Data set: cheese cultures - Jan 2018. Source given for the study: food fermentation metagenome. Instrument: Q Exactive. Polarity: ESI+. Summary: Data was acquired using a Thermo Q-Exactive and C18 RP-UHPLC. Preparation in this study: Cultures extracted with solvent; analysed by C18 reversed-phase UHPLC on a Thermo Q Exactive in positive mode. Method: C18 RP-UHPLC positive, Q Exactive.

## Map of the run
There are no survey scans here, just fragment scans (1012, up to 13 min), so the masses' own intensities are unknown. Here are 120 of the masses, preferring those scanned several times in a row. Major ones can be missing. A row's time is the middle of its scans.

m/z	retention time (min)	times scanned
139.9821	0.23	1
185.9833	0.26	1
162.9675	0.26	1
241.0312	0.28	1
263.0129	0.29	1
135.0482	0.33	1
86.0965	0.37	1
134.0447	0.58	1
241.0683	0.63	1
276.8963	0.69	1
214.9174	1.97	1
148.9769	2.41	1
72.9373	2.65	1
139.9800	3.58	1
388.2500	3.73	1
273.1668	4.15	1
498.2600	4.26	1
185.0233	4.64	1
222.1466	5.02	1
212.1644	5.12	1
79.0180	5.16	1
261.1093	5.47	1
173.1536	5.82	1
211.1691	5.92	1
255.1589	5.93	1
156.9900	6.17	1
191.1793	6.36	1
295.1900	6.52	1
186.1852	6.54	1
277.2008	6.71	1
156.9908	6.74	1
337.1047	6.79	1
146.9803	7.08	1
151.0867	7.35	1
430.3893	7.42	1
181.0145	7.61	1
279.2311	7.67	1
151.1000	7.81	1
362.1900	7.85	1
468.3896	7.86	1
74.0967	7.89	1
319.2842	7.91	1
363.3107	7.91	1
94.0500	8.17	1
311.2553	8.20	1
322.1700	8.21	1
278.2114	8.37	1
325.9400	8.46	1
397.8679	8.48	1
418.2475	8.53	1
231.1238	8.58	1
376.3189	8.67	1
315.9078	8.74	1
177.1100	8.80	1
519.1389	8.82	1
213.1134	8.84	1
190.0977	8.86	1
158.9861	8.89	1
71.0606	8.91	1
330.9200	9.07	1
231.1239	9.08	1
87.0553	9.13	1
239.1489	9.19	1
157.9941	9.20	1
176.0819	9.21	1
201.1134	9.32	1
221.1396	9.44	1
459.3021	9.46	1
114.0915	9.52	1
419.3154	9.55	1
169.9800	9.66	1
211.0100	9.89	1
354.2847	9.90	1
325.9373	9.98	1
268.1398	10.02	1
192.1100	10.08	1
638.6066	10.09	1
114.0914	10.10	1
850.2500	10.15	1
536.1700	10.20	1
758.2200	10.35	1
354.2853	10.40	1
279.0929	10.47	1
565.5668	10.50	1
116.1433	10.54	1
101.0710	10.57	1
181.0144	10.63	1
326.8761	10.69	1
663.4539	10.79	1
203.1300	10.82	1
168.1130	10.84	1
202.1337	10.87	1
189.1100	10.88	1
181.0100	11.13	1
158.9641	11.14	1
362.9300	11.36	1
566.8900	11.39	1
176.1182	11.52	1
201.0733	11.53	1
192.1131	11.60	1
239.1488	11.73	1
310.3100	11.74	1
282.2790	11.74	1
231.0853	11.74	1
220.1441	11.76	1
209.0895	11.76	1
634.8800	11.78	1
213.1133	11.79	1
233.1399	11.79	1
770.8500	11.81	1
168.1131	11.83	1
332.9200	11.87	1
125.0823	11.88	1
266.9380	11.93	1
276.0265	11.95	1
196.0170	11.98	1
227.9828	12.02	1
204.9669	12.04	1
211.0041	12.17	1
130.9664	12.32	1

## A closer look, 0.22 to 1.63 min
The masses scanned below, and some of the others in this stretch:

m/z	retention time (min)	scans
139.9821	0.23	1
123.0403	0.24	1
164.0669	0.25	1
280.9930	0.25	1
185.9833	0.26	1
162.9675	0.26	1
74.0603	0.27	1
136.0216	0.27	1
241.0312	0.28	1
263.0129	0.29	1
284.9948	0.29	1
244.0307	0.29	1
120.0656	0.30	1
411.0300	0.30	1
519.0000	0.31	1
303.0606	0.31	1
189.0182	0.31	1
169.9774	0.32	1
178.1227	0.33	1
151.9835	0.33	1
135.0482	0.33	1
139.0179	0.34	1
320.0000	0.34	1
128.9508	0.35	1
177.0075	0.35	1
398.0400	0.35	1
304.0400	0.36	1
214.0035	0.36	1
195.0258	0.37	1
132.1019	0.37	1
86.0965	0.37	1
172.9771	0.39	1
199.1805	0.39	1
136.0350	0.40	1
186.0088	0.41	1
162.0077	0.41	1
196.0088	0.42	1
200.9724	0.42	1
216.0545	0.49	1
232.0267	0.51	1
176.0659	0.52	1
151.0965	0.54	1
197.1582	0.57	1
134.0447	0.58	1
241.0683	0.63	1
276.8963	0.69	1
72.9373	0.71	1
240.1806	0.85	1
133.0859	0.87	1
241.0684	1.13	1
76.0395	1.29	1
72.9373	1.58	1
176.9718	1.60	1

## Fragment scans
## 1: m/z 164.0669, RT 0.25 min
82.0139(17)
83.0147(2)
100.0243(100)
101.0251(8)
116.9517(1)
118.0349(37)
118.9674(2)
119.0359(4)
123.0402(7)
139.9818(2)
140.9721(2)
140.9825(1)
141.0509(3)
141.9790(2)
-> Likely magnesium adduct ion: MgC6H10N3O+. Estimated probability 0.56.

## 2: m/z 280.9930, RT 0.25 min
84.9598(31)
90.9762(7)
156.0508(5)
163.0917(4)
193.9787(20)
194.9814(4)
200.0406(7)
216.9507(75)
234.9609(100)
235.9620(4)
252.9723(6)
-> Likely inorganic or metal-containing ion. Estimated probability 0.80.

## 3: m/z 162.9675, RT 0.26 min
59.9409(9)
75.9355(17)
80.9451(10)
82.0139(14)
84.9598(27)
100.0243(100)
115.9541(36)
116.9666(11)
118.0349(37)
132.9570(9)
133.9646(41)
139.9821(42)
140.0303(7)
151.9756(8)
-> Likely inorganic or metal-containing ion. Estimated probability 0.80.

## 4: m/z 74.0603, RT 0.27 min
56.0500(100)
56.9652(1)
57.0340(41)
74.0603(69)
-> C3H8NO+; most likely C3H7NO as [M+H]+. No structure assigned. Estimated probability 0.98.
Structure candidates for C3H7NO [M+H]+, most likely first: Aminoacetone, CC(=O)CN: 0.21; Propanamide, CCC(N)=O: 0.04; 3-Aminopropanal, NCCC=O: 0.03; none of these: 0.72
Peak assignments: m/z 56.0500 C3H6N+ loss of H2O; m/z 57.0340 C3H5O+ loss of NH3; m/z 74.0603 C3H8NO+ precursor

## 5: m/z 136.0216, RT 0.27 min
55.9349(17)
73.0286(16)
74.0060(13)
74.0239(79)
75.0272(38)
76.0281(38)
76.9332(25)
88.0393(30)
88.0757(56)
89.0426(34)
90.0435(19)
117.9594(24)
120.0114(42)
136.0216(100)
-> Likely inorganic or metal-containing ion. A better scan would help confirm this. Estimated probability 0.78.

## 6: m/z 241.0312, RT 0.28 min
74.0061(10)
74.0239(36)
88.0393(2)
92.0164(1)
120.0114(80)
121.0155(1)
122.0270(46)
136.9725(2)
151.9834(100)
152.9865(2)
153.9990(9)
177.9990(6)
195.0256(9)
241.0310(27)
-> Neutral formula C6H12N2O4S2 ([M+H]+); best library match Cystine, SMILES NC(CSSCC(N)C(=O)O)C(=O)O. Compound class: Carboxylic acids and derivatives.
Peak assignments: m/z 74.0061 C2H4NS+; m/z 74.0239 C2H4NO2+; m/z 88.0393 C3H6NO2+; m/z 92.0164 C2H6NOS+; m/z 120.0114 C3H6NO2S+; m/z 122.0270 C3H8NO2S+; m/z 136.9725 C3H5O2S2+; m/z 151.9834 C3H6NO2S2+ loss of C3H7NO2; m/z 153.9990 C3H8NO2S2+ loss of C3H5NO2; m/z 177.9990 C5H8NO2S2+ loss of CH5NO2; m/z 195.0256 C5H11N2O2S2+ loss of CH2O2; m/z 241.0310 C6H13N2O4S2+ precursor

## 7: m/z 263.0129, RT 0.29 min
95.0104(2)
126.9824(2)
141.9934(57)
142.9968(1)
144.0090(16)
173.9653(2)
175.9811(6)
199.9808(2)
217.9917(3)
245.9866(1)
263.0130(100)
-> Appears at about the same time as scan 6, and together they fit one molecule, C6H12N2O4S2, as [M+H]+ there and [M+Na]+ here. Likely Cystine, NC(CSSCC(N)C(=O)O)C(=O)O (C6H12N2O4S2, [M+Na]+). Estimated probability 0.86. Likely class: Carboxylic acids and derivatives.
Structure candidates for C6H12N2O4S2 [M+Na]+, most likely first: Cystine, NC(CSSCC(N)C(=O)O)C(=O)O: 0.86; none of these: 0.14
Peak assignments: m/z 95.0104 C3H4NaO2+; m/z 126.9824 C3H4NaO2S+; m/z 141.9934 C3H5NNaO2S+; m/z 144.0090 C3H7NNaO2S+; m/z 175.9811 C3H7NNaO2S2+ loss of C3H5NO2; m/z 217.9917 C5H9NNaO3S2+ loss of CH3NO; m/z 263.0130 C6H12N2NaO4S2+ precursor

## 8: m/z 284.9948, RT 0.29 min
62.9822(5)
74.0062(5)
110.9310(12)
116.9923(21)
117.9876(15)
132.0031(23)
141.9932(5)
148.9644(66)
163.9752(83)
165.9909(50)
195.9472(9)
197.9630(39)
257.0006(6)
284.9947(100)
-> Comes out with scan 6, and the two masses fit one molecule, C6H12N2O4S2, as [M+H]+ there and [M+2Na-H]+ here. From this scan alone: Likely inorganic or metal-containing ion. Estimated probability 0.80.

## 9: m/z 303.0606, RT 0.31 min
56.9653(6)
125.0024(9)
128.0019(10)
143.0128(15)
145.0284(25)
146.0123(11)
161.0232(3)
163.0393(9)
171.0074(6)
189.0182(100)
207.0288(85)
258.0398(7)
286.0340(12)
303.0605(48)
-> Likely metal adduct ion. Estimated probability 0.61.

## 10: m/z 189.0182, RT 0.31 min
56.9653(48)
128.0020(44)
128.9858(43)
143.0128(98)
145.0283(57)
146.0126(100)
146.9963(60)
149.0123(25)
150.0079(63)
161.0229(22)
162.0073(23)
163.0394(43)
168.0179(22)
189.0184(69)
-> Likely calcium adduct ion: CaC4H9N2O4+. Estimated probability 0.85.

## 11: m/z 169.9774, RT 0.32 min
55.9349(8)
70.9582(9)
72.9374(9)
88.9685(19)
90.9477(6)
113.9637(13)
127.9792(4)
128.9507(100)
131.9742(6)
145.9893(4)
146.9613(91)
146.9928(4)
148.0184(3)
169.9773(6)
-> Likely inorganic or metal-containing ion. Estimated probability 0.80.

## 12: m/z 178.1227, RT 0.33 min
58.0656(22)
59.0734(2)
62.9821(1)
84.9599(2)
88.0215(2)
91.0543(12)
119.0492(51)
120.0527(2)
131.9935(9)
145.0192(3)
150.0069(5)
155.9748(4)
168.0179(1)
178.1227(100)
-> Composition C11H16NO+; not identified further. A better scan would help confirm this. Estimated probability 0.98.
Structure candidates for C11H16NO [M]+, most likely first: trimethyl(phenacyl)azanium, C[N+](C)(C)CC(=O)c1ccccc1: 0.20; (3-formylphenyl)methyl-trimethylazanium, C[N+](C)(C)Cc1cccc(C=O)c1: 0.16; (2-formylphenyl)methyl-trimethylazanium, C[N+](C)(C)Cc1ccccc1C=O: 0.15; (4-formylphenyl)methyl-trimethylazanium, C[N+](C)(C)Cc1ccc(C=O)cc1: 0.03; none of these: 0.46
Peak assignments: m/z 58.0656 C3H8N+; m/z 91.0543 C7H7+ loss of C4H9NO; m/z 119.0492 C8H7O+ loss of C3H9N; m/z 178.1227 C11H16NO+ precursor

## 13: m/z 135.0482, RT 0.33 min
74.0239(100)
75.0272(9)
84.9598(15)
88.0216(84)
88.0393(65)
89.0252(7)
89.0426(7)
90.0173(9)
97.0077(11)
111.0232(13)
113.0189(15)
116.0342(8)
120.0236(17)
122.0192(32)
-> Composition C4H8NO4+; not identified further. What was isolated is the M+1 isotope of that ion.

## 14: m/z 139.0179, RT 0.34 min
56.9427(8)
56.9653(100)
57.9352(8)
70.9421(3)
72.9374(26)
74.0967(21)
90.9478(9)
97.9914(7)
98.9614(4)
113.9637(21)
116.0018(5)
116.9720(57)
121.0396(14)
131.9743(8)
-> Likely inorganic or metal-containing ion. Estimated probability 0.80.

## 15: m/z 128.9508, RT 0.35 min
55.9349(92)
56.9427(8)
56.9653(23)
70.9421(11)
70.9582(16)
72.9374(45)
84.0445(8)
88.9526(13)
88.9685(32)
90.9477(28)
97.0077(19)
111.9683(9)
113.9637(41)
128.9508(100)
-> Likely inorganic or metal-containing ion. Estimated probability 0.80.

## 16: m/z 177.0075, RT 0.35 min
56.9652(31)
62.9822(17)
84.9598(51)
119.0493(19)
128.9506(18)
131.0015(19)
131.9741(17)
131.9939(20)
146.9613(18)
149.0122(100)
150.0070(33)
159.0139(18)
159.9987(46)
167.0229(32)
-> Likely calcium adduct ion: CaC4H9O5+. A better scan would help confirm this. Estimated probability 0.85.

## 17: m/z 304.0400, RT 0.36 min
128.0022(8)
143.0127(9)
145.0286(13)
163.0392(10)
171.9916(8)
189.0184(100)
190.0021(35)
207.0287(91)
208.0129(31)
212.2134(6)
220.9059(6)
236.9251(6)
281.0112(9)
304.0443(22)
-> Likely calcium adduct ion: CaC9H16N2O5S+. Estimated probability 0.65.

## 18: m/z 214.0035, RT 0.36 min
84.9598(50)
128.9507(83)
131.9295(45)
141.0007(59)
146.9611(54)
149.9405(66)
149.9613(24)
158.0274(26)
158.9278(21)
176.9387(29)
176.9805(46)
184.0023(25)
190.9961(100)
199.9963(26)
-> Likely inorganic or metal-containing ion. Estimated probability 0.80.

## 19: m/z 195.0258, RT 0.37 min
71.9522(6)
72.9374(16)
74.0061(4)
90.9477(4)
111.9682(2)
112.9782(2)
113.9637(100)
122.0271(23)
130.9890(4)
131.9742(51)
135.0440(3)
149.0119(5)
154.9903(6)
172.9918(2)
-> Composition C5H11N2O2S2+; not identified further. A better scan would help confirm this. Some main peaks are unassigned, so the spectrum may be mixed.

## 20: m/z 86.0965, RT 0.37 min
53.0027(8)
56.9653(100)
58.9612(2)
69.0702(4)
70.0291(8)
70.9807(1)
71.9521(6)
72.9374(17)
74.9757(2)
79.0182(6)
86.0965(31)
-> Composition C5H12N+; not identified further. A better scan would help confirm this. Some main peaks are unassigned, so the spectrum may be mixed.

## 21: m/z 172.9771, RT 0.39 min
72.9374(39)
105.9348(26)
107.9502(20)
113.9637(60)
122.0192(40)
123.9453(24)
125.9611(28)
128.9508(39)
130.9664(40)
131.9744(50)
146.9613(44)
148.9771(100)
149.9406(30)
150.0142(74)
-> Likely inorganic or metal-containing ion. Estimated probability 0.80.

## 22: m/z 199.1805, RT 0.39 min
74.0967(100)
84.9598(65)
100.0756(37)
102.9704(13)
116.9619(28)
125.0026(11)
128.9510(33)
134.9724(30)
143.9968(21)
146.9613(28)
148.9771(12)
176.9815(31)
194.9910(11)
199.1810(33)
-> Best ion formula, uncertain: C11H23N2O+. Some main peaks are unassigned, so the spectrum may be mixed.

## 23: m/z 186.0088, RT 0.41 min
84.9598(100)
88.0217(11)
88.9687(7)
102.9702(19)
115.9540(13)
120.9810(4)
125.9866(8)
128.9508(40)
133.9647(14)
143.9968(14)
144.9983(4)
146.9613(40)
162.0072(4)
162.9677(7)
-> Likely inorganic or metal-containing ion. Estimated probability 0.80.

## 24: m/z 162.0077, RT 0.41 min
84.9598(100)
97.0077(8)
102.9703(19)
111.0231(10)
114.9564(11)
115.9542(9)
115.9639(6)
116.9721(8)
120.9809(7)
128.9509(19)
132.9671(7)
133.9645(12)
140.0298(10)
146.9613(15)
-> Likely inorganic or metal-containing ion. Estimated probability 0.80.

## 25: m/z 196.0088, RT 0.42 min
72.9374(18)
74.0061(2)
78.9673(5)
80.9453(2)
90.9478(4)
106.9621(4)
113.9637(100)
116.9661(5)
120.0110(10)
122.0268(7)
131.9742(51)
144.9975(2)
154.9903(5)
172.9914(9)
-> Likely inorganic or metal-containing ion. Estimated probability 0.80.

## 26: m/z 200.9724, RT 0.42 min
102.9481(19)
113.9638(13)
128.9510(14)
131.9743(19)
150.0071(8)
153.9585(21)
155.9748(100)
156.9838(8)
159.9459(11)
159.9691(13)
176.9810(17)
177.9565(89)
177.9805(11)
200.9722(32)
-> Likely inorganic or metal-containing ion. Estimated probability 0.80.

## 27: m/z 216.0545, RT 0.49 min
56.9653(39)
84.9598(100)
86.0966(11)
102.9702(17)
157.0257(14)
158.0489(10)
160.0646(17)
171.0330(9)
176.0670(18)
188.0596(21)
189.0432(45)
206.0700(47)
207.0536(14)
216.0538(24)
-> Likely calcium adduct ion: CaC7H14NO4+. Estimated probability 0.83.

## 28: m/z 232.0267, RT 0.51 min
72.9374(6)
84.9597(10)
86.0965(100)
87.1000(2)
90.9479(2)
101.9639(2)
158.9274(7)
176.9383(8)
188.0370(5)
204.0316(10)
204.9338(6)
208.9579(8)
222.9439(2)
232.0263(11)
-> Likely inorganic or metal-containing ion. Estimated probability 0.80.

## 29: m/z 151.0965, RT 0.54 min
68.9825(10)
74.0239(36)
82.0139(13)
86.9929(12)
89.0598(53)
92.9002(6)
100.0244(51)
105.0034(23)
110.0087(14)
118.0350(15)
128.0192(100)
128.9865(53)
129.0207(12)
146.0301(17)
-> Composition C6H15O4+; not identified further. Some main peaks are unassigned, so the spectrum may be mixed.

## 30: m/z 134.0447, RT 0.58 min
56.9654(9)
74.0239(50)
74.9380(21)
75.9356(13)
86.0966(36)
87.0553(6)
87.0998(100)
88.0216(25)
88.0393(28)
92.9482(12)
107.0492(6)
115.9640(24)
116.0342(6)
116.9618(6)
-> Composition C4H8NO4+; not identified further. Some main peaks are unassigned, so the spectrum may be mixed.

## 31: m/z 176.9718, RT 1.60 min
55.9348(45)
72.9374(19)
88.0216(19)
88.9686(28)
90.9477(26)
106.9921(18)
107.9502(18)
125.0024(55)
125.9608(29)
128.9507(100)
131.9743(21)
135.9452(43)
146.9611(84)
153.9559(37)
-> Likely inorganic or metal-containing ion. Estimated probability 0.80.

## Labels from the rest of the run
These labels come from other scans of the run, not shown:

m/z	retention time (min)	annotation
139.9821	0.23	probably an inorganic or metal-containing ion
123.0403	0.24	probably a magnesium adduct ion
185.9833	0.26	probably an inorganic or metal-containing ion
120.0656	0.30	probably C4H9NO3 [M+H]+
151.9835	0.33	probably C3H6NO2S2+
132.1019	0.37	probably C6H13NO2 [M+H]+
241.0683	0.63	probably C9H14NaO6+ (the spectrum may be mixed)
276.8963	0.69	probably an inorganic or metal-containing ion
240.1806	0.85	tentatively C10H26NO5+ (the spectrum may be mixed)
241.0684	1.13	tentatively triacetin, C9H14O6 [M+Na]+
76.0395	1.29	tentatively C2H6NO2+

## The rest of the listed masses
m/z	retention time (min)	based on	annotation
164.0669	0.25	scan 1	probably a magnesium adduct ion
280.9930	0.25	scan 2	probably an inorganic or metal-containing ion
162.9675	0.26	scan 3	probably an inorganic or metal-containing ion
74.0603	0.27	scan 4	probably C3H7NO [M+H]+
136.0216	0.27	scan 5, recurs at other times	probably an inorganic or metal-containing ion (perhaps background, or a peak's tail)
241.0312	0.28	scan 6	putatively Cystine, C6H12N2O4S2 [M+H]+
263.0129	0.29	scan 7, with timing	probably [M+Na]+ of the molecule that gives 241.0312 (putatively Cystine)
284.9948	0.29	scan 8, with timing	probably [M+2Na-H]+ of the molecule that gives 241.0312 (putatively Cystine)
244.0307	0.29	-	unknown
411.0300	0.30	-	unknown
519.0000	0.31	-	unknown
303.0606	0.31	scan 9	probably a metal adduct ion
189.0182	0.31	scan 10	probably a calcium adduct ion
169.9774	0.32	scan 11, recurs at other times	probably an inorganic or metal-containing ion (perhaps background, or a peak's tail)
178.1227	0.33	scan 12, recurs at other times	probably C11H16NO+ (perhaps background, or a peak's tail)
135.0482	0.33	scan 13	perhaps an isotope peak of C4H8NO4+
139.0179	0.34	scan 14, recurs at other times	probably an inorganic or metal-containing ion (perhaps background, or a peak's tail)
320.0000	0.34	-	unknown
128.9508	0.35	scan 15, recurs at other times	probably an inorganic or metal-containing ion (perhaps background, or a peak's tail)
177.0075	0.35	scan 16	probably a calcium adduct ion
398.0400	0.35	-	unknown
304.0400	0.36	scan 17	probably a calcium adduct ion
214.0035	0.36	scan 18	probably an inorganic or metal-containing ion
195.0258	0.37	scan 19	probably C5H11N2O2S2+ (the spectrum may be mixed)
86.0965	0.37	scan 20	probably C5H12N+ (the spectrum may be mixed)
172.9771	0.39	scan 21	probably an inorganic or metal-containing ion
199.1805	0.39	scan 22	tentatively C11H23N2O+ (the spectrum may be mixed)
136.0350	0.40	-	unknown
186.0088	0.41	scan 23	probably an inorganic or metal-containing ion
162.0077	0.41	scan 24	probably an inorganic or metal-containing ion
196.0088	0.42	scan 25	probably an inorganic or metal-containing ion
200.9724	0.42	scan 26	probably an inorganic or metal-containing ion
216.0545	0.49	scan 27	probably a calcium adduct ion
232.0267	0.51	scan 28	probably an inorganic or metal-containing ion
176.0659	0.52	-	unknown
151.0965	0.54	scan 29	probably C6H15O4+ (the spectrum may be mixed)
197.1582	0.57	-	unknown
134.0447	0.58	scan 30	probably C4H8NO4+ (the spectrum may be mixed)
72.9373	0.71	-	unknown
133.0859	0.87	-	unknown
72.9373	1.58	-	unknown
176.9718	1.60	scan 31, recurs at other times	probably an inorganic or metal-containing ion (perhaps background, or a peak's tail)

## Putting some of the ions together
- At 0.28 min, 3 masses probably come from one molecule, putatively Cystine (C6H12N2O4S2): 241.0312 [M+H]+, 263.0129 [M+Na]+ and 284.9948 [M+2Na-H]+.